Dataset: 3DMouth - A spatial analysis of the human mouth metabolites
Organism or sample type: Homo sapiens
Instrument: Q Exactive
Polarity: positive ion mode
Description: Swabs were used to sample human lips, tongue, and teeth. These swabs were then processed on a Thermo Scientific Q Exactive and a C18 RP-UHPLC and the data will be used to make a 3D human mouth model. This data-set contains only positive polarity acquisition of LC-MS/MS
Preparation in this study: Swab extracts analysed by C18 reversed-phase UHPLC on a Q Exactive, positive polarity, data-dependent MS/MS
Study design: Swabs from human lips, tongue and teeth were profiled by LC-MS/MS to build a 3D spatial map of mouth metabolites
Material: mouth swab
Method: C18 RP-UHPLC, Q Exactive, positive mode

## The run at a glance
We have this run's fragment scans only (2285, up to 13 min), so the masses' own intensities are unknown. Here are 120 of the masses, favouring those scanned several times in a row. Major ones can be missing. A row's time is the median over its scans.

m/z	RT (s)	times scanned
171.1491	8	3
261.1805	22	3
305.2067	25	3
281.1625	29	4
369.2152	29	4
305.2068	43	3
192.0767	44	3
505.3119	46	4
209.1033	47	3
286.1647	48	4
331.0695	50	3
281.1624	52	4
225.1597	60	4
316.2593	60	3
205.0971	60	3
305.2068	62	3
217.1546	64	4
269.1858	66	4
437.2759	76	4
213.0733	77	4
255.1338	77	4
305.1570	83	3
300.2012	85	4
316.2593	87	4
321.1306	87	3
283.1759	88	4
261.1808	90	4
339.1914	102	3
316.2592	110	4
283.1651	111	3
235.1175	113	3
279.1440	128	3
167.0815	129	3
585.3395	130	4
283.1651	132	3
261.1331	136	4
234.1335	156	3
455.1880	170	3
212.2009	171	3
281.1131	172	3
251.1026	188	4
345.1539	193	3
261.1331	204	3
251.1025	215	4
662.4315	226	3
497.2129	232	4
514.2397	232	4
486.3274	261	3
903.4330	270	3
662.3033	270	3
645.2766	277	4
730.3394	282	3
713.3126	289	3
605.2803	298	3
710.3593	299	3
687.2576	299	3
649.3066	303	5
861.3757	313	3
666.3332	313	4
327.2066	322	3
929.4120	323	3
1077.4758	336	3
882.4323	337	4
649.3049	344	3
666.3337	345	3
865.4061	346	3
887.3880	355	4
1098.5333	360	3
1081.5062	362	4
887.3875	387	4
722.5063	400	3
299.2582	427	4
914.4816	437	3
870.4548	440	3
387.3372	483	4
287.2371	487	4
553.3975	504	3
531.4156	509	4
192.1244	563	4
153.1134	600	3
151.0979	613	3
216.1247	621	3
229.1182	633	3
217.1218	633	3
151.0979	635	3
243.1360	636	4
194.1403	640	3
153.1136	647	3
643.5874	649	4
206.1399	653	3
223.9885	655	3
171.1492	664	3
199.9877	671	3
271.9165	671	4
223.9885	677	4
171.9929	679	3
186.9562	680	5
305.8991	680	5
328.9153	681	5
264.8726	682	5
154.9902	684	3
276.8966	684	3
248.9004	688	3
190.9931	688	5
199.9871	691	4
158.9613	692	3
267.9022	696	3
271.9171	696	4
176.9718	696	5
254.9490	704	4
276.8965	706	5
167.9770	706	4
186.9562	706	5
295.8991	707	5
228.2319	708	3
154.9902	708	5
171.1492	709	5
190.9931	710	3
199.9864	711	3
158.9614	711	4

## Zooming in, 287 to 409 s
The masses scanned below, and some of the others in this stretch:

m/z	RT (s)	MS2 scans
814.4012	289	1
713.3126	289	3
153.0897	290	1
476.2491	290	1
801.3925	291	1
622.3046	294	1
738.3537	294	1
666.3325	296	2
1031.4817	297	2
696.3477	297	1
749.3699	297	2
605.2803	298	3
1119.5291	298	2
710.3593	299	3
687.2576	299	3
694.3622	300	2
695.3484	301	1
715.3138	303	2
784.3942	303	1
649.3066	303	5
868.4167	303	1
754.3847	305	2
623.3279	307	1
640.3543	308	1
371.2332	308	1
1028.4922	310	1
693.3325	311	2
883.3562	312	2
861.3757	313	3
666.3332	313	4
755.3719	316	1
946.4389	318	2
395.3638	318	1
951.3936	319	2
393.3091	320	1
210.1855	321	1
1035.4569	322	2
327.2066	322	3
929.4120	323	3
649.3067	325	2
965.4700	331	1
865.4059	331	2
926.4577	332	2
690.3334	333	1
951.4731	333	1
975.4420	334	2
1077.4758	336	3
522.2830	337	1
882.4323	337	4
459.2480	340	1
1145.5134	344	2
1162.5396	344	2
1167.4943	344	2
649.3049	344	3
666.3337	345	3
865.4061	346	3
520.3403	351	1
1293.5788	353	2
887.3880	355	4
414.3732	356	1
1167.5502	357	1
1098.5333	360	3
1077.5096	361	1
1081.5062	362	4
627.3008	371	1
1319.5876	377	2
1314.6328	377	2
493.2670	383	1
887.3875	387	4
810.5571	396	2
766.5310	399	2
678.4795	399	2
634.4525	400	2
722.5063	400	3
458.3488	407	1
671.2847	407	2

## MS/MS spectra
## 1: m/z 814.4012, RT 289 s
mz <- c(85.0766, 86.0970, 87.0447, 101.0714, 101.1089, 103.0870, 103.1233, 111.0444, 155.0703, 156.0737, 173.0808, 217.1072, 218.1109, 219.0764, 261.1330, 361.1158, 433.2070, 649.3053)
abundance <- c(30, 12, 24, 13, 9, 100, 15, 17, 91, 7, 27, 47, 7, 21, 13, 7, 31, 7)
By mass alone: 111.0444 C6H7O2+, 103.1233 C5H15N2+, 103.0870 C4H11N2O+, 101.0714 C4H9N2O+, 87.0447 C4H7O2+, 86.0970 C5H12N+, 85.0766 C4H9N2+.

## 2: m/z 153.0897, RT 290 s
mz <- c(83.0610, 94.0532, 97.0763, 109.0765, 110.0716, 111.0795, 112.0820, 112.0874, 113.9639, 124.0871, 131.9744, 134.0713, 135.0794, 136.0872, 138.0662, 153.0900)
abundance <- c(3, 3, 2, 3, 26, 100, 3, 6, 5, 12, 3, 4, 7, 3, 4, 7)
Precursor loses C2H2O to 111.0795. By mass alone: 124.0871 C6H10N3+, 110.0716 C5H8N3+. Commonly read as 110.0716 (histidine immonium), though other structures fit.

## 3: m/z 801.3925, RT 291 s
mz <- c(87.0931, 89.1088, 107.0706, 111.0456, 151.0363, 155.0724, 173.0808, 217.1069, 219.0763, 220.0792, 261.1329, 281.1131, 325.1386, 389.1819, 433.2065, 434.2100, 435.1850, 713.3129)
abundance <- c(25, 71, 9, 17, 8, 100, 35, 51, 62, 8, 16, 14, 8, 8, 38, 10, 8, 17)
By mass alone: 107.0706 C4H11O3+.

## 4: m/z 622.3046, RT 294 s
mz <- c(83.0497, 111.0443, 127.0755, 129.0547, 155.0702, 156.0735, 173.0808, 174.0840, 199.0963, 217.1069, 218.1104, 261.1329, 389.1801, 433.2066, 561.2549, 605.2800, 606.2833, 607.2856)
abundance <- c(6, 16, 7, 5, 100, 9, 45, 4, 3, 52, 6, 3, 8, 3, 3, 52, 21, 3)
C28H48NO14+; most likely C28H44O14 as [M+NH4]+. No structure assigned. Estimated probability 0.98. Likely class: Carboxylic acids and derivatives.
Annotated peaks: 83.0497 C5H7O+; 111.0443 C6H7O2+; 127.0755 C7H11O2+; 129.0547 C6H9O3+; 173.0808 C8H13O4+; 217.1069 C10H17O5+; 389.1801 C18H29O9+; 605.2800 C28H45O14+ (loss of NH3)

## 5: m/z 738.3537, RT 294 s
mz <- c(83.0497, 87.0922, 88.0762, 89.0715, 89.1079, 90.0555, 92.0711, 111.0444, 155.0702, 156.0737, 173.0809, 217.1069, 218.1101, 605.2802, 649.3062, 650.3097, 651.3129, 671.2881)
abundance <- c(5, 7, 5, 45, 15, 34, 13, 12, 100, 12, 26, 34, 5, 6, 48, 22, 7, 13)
Formula only (level 4): C39H44FN9O5, [M+H]+.
Annotated peaks: 83.0497 C5H7O+; 87.0922 C4H11N2+; 88.0762 C4H10NO+; 89.0715 C3H9N2O+; 89.1079 C4H13N2+; 90.0555 C3H8NO2+; 92.0711 C3H10NO2+; 111.0444 C6H7O2+; 173.0809 C8H13O4+; 671.2881 C38H36FN8O3+

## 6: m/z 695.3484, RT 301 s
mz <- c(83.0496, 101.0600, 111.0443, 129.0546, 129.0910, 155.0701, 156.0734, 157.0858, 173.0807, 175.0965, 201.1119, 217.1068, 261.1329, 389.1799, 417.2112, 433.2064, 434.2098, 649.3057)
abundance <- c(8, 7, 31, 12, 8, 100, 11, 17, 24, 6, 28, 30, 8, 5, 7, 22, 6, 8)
C32H55O16+; most likely C32H54O16 as [M+H]+. No structure assigned. Estimated probability 0.78.
Annotated peaks: 83.0496 C5H7O+; 101.0600 C5H9O2+; 111.0443 C6H7O2+; 129.0546 C6H9O3+; 129.0910 C7H13O2+; 157.0858 C8H13O3+; 173.0807 C8H13O4+; 175.0965 C8H15O4+; 201.1119 C10H17O4+; 217.1068 C10H17O5+; 261.1329 C12H21O6+; 389.1799 C18H29O9+; 417.2112 C20H33O9+; 433.2064 C20H33O10+; 649.3057 C30H49O15+ (loss of C2H6O)
Ranked candidates for C32H54O16 [M+H]+: CCOC(=O)CCCCC(=O)OCCOCCOC(=O)CCCCC(=O)OCCOCCOC(=O)CCCCC(=O)OCCOCCO (in silico), p=17%; something else, p=83%

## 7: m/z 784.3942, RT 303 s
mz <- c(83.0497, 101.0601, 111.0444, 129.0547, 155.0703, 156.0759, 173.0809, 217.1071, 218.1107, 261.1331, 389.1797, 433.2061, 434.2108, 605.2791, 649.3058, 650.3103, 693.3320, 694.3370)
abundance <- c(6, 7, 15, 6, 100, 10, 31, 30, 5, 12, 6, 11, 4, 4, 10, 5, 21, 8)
Precursor loses C3H9NO2 to 693.3320. By mass alone: 111.0444 C6H7O2+, 101.0601 C5H9O2+, 83.0497 C5H7O+.

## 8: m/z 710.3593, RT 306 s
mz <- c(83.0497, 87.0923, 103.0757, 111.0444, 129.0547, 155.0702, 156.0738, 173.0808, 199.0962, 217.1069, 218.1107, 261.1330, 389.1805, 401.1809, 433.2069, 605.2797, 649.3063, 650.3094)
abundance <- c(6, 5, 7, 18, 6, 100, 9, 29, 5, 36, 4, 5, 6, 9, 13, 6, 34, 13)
C32H56NO16+; most likely C32H52O16 as [M+NH4]+. No structure assigned. Estimated probability 0.95.
Annotated peaks: 83.0497 C5H7O+; 103.0757 C5H11O2+; 111.0444 C6H7O2+; 129.0547 C6H9O3+; 173.0808 C8H13O4+; 199.0962 C10H15O4+; 217.1069 C10H17O5+; 261.1330 C12H21O6+; 389.1805 C18H29O9+; 401.1809 C19H29O9+; 433.2069 C20H33O10+; 605.2797 C28H45O14+; 649.3063 C30H49O15+ (loss of C2H7NO)

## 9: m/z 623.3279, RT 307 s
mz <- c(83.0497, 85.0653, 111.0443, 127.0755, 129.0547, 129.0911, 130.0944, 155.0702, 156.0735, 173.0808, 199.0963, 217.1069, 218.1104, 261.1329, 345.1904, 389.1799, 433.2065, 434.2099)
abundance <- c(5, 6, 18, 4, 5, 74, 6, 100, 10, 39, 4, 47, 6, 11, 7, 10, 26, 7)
Composition C29H51O14+; not identified further. This ion alone may not settle the call. Estimated probability 0.92.
Annotated peaks: 83.0497 C5H7O+; 85.0653 C5H9O+; 111.0443 C6H7O2+; 129.0547 C6H9O3+; 129.0911 C7H13O2+; 173.0808 C8H13O4+; 199.0963 C10H15O4+; 217.1069 C10H17O5+; 261.1329 C12H21O6+; 345.1904 C17H29O7+; 389.1799 C18H29O9+; 433.2065 C20H33O10+

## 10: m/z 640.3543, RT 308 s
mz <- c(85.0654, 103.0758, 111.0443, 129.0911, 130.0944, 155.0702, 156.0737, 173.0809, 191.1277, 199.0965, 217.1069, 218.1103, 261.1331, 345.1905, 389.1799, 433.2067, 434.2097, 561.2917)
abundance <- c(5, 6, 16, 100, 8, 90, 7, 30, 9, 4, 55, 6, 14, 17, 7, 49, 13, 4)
C29H54NO14+; most likely C29H50O14 as [M+NH4]+. No structure assigned. Estimated probability 0.90.
Annotated peaks: 85.0654 C5H9O+; 103.0758 C5H11O2+; 111.0443 C6H7O2+; 129.0911 C7H13O2+; 173.0809 C8H13O4+; 191.1277 C9H19O4+; 199.0965 C10H15O4+; 217.1069 C10H17O5+; 261.1331 C12H21O6+; 345.1905 C17H29O7+; 389.1799 C18H29O9+; 433.2067 C20H33O10+; 561.2917 C27H45O12+

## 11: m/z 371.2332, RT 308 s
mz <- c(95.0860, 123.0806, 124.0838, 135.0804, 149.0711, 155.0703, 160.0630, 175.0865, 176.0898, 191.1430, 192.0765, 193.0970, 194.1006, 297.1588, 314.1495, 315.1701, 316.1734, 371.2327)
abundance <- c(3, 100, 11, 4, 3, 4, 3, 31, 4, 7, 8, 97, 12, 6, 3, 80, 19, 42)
C22H31N2O3+; most likely C22H30N2O3 as [M+H]+. No structure assigned. Estimated probability 0.90.
Annotated peaks: 123.0806 C8H11O+; 135.0804 C9H11O+; 175.0865 C10H11N2O+; 191.1430 C13H19O+; 193.0970 C10H13N2O2+; 315.1701 C18H23N2O3+ (loss of C4H8); 371.2327 C22H31N2O3+ (precursor)

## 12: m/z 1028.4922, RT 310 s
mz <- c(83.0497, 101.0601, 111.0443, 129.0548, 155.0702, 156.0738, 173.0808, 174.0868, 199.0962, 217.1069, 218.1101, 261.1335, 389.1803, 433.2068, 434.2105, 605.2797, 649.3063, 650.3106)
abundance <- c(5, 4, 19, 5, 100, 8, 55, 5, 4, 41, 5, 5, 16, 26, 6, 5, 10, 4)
C46H78NO24+; most likely C46H74O24 as [M+NH4]+. No structure assigned. Estimated probability 0.80.
Annotated peaks: 83.0497 C5H7O+; 111.0443 C6H7O2+; 129.0548 C6H9O3+; 173.0808 C8H13O4+; 217.1069 C10H17O5+; 261.1335 C12H21O6+; 389.1803 C18H29O9+; 433.2068 C20H33O10+; 605.2797 C28H45O14+; 649.3063 C30H49O15+
Ranked candidates for C46H74O24 [M+NH4]+: O=C(O)CCCCC(=O)OCCOCCOC(=O)CCCCC(=O)OCCOCCOC(=O)CCCCC(=O)OCCOCCOC(=O)CCCCC(=O)OCCOCCOC(=O)CCCCC(=O)O (in silico), p=19%; something else, p=81%

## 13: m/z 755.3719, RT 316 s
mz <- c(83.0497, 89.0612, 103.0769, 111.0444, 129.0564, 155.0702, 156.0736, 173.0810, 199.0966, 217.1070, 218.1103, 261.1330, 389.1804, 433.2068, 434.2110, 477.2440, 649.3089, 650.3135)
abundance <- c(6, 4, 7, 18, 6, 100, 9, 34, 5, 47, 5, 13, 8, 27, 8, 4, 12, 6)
C34H59O18+; most likely C34H58O18 as [M+H]+. No structure assigned. Estimated probability 0.72.
Annotated peaks: 83.0497 C5H7O+; 111.0444 C6H7O2+; 173.0810 C8H13O4+; 199.0966 C10H15O4+; 217.1070 C10H17O5+; 261.1330 C12H21O6+; 389.1804 C18H29O9+; 433.2068 C20H33O10+; 649.3089 C30H49O15+

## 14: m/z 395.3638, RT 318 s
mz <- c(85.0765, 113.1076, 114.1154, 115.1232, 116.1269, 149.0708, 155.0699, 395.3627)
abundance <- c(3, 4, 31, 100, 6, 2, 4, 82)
Best ion formula, uncertain: C24H47N2O2+. Estimated probability 0.51.
Annotated peaks: 115.1232 C6H15N2+; 395.3627 C24H47N2O2+ (precursor)

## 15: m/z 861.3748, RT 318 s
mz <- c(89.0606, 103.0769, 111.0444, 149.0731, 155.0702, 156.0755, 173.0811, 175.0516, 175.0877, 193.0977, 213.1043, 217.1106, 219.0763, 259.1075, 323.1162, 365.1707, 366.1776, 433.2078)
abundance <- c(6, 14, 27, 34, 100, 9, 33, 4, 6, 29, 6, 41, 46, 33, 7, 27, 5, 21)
By mass alone: 111.0444 C6H7O2+, 89.0606 C4H9O2+.

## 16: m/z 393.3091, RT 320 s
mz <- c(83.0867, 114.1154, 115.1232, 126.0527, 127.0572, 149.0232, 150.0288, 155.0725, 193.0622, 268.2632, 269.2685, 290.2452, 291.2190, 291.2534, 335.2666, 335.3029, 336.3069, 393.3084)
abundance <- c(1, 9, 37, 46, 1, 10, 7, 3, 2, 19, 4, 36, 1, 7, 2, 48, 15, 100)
Likely Myristamidopropyl betaine, CCCCCCCCCCCCCC(=O)NCCC[N+](C)(C)CC(=O)[O-] or a close isomer (C21H42N2O3, [M+Na]+). Estimated probability 0.76. Likely class: Carboxylic acids and derivatives.
Annotated peaks: 115.1232 C6H15N2+; 126.0527 C4H9NNaO2+; 268.2632 C17H34NO+; 290.2452 C17H33NNaO+; 335.2666 C18H36N2NaO2+ (loss of C3H6O); 335.3029 C19H40N2NaO+ (loss of C2H2O2); 393.3084 C21H42N2NaO3+ (precursor)

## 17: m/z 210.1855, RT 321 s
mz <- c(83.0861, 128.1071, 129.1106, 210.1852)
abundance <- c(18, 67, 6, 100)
Composition C13H24NO+; not identified further. Estimated probability 1.00.
Annotated peaks: 83.0861 C6H11+; 128.1071 C7H14NO+ (loss of C6H10); 210.1852 C13H24NO+ (precursor)

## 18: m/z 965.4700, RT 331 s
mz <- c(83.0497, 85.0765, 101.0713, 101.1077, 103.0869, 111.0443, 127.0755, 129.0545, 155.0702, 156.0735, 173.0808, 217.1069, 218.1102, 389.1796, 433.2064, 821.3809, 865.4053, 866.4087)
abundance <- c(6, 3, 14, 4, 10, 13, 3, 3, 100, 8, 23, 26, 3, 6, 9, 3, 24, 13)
By mass alone: 103.0869 C4H11N2O+, 101.0713 C4H9N2O+, 83.0497 C5H7O+.

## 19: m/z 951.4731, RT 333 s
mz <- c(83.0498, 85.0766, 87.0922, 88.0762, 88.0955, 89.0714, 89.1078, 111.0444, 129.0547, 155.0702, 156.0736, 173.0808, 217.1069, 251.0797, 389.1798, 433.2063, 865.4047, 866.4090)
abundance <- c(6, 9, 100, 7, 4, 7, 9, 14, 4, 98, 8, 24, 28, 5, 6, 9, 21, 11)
By mass alone: 111.0444 C6H7O2+, 89.1078 C4H13N2+, 89.0714 C3H9N2O+, 88.0762 C4H10NO+, 87.0922 C4H11N2+, 85.0766 C4H9N2+, 83.0498 C5H7O+.

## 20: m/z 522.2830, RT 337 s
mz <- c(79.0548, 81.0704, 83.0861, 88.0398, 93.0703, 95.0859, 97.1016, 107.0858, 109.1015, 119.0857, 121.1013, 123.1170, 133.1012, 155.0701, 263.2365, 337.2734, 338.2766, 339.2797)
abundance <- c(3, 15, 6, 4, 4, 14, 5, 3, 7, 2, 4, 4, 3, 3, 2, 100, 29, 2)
Composition C24H45NO9P+; not identified further. Estimated probability 0.99. Likely class: Glycerophospholipids.
Annotated peaks: 81.0704 C6H9+; 83.0861 C6H11+; 88.0398 C3H6NO2+; 93.0703 C7H9+; 95.0859 C7H11+; 97.1016 C7H13+; 109.1015 C8H13+; 337.2734 C21H37O3+

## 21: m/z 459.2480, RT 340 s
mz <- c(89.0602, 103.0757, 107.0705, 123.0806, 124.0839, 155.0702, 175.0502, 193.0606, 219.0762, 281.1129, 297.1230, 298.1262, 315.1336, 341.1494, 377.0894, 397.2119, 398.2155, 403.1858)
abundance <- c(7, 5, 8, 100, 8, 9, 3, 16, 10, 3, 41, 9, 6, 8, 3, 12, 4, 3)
C25H35N2O6+; most likely C25H34N2O6 as [M+H]+. No structure assigned. Estimated probability 0.92.
Annotated peaks: 103.0757 C5H11O2+; 107.0705 C4H11O3+; 123.0806 C8H11O+; 193.0606 C9H9N2O3+; 219.0762 C11H11N2O3+; 297.1230 C17H17N2O3+; 315.1336 C17H19N2O4+; 341.1494 C19H21N2O4+; 397.2119 C23H29N2O4+ (loss of C2H6O2)

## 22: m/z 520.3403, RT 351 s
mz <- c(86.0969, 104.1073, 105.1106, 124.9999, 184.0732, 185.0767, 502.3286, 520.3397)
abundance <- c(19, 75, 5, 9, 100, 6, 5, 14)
Lipid: LPC 18:2 (C26H50NO7P, [M+H]+).
Annotated peaks: 86.0969 C5H12N+; 104.1073 C5H14NO+; 124.9999 C2H6O4P+; 184.0732 C5H15NO4P+; 502.3286 C26H49NO6P+ (loss of H2O); 520.3397 C26H51NO7P+ (precursor)

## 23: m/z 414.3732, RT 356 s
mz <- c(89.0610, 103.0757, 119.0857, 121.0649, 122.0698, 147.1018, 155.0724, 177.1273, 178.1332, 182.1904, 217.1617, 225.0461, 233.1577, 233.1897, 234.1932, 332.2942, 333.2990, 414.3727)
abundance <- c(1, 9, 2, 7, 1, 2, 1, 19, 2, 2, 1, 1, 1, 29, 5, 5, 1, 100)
C28H48NO+; most likely C28H47NO as [M+H]+. No structure assigned. Estimated probability 0.97. Likely class: Benzene and substituted derivatives.
Annotated peaks: 119.0857 C9H11+; 121.0649 C8H9O+; 177.1273 C12H17O+; 182.1904 C12H24N+; 233.1897 C16H25O+; 332.2942 C22H38NO+ (loss of C6H10); 414.3727 C28H48NO+ (precursor)
Ranked candidates for C28H47NO [M+H]+: CC(C)(C)c1cc(CCN(C2CCCCC2)C2CCCCC2)cc(C(C)(C)C)c1O (in silico), p=20%; something else, p=80%

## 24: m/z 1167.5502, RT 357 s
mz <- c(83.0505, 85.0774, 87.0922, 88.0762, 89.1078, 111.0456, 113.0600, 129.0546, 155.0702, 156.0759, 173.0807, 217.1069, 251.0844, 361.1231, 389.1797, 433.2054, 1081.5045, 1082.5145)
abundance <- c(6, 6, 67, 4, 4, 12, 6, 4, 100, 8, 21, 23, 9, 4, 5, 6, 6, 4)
By mass alone: 113.0600 C6H9O2+, 87.0922 C4H11N2+.

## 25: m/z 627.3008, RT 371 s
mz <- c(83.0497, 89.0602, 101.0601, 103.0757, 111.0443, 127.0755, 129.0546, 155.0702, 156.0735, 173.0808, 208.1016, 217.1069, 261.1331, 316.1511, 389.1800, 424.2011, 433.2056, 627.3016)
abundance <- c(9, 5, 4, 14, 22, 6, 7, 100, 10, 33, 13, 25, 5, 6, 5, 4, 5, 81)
By mass alone: 103.0757 C5H11O2+, 83.0497 C5H7O+.

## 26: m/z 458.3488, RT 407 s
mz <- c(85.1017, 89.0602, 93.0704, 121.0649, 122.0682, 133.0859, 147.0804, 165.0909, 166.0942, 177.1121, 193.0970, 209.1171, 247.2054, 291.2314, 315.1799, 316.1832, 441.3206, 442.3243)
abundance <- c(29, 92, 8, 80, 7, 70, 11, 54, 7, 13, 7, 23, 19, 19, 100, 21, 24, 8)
C25H48NO6+; most likely C25H44O6 as [M+NH4]+. No structure assigned. Estimated probability 0.99.
Annotated peaks: 85.1017 C6H13+; 93.0704 C7H9+; 121.0649 C8H9O+; 147.0804 C10H11O+; 165.0909 C10H13O2+; 209.1171 C12H17O3+; 247.2054 C17H27O+; 315.1799 C16H27O6+; 441.3206 C25H45O6+ (loss of NH3)
Ranked candidates for C25H44O6 [M+NH4]+: CCCCCCC(C)(C)c1ccc(OCCOCCOCCOCCOCCO)cc1, p=28%; CCCCCCCCCc1ccc(OCCOCCOCCOCCOCCO)cc1, p=14%; something else, p=58%

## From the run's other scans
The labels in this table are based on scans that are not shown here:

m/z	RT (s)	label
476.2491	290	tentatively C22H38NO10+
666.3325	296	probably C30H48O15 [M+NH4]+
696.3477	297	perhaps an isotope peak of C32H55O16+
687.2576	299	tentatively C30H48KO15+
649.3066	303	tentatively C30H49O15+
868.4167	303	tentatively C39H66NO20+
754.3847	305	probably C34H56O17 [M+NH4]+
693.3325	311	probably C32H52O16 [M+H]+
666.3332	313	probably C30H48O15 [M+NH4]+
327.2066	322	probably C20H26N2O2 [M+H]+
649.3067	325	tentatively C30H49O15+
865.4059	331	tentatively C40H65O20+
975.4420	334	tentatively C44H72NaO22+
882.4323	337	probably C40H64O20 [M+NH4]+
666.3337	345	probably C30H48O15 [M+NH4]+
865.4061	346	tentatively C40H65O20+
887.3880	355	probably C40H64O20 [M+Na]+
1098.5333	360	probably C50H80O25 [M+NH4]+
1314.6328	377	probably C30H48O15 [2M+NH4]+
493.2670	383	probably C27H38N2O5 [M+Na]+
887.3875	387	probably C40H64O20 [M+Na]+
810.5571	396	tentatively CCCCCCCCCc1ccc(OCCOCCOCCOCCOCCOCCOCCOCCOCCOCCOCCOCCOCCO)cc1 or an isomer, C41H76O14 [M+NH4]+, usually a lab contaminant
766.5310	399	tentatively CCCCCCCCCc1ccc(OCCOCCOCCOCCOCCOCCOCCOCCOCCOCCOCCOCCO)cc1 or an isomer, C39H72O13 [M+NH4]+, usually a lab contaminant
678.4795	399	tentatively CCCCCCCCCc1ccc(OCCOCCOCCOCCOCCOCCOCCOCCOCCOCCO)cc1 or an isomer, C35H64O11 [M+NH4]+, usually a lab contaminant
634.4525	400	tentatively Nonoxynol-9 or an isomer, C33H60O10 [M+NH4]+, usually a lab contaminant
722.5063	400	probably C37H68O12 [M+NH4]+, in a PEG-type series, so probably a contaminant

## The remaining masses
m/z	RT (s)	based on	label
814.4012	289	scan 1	not assigned
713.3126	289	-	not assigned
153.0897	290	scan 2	not assigned
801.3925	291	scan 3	not assigned
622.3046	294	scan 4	probably C28H44O14 [M+NH4]+
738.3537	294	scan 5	probably C39H44FN9O5 [M+H]+
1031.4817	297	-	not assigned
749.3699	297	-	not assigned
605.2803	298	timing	probably [M+H]+ of the molecule that gives 622.3046 (C28H44O14)
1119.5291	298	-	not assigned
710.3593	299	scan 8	probably C32H52O16 [M+NH4]+
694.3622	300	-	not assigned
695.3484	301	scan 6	probably C32H54O16 [M+H]+
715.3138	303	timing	probably [M+Na]+ of the molecule that gives 710.3593 (C32H52O16)
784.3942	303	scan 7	not assigned
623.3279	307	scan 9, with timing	probably [M+H]+ of the molecule that gives 640.3543 (C29H50O14)
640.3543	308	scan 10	probably C29H50O14 [M+NH4]+
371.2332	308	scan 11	probably C22H30N2O3 [M+H]+
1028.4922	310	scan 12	probably C46H74O24 [M+NH4]+
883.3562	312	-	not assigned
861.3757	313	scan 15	not assigned
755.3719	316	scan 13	probably C34H58O18 [M+H]+
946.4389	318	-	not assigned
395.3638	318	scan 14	tentatively C24H47N2O2+
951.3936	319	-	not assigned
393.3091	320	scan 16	likely Myristamidopropyl betaine or an isomer, C21H42N2O3 [M+Na]+, usually a lab contaminant
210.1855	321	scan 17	C13H24NO+
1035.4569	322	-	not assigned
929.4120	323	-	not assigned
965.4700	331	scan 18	not assigned
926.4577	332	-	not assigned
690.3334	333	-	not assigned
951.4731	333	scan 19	not assigned
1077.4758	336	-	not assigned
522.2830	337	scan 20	C24H45NO9P+
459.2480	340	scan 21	probably C25H34N2O6 [M+H]+
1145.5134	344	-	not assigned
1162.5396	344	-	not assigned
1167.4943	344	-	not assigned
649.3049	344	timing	probably [M+H]+ of the molecule that gives 666.3337 (C30H48O15)
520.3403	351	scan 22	LPC 18:2, C26H50NO7P [M+H]+
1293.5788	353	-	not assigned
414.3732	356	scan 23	probably C28H47NO [M+H]+
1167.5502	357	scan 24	not assigned
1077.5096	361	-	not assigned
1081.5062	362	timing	probably [M+H]+ of the molecule that gives 1098.5333 (C50H80O25)
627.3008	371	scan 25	not assigned
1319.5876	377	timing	probably [2M+Na]+ of the molecule that gives 1314.6328 (C30H48O15)
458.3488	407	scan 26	probably C25H44O6 [M+NH4]+, in a PEG-type series, so probably a contaminant
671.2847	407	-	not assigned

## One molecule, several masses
- At 294 s, 2 masses probably come from one molecule, C28H44O14: 622.3046 [M+NH4]+ and 605.2803 [M+H]+.
- At 299 s, 2 masses probably come from one molecule, C32H52O16: 710.3593 [M+NH4]+ and 715.3138 [M+Na]+.
- At 308 s, 2 masses probably come from one molecule, C29H50O14: 640.3543 [M+NH4]+ and 623.3279 [M+H]+.
- At 345 s, 2 masses probably come from one molecule, C30H48O15: 666.3337 [M+NH4]+ and 649.3049 [M+H]+.
- At 360 s, 2 masses probably come from one molecule, C50H80O25: 1098.5333 [M+NH4]+ and 1081.5062 [M+H]+.
- At 377 s, 2 masses probably come from one molecule, C30H48O15: 1314.6328 [2M+NH4]+ and 1319.5876 [2M+Na]+.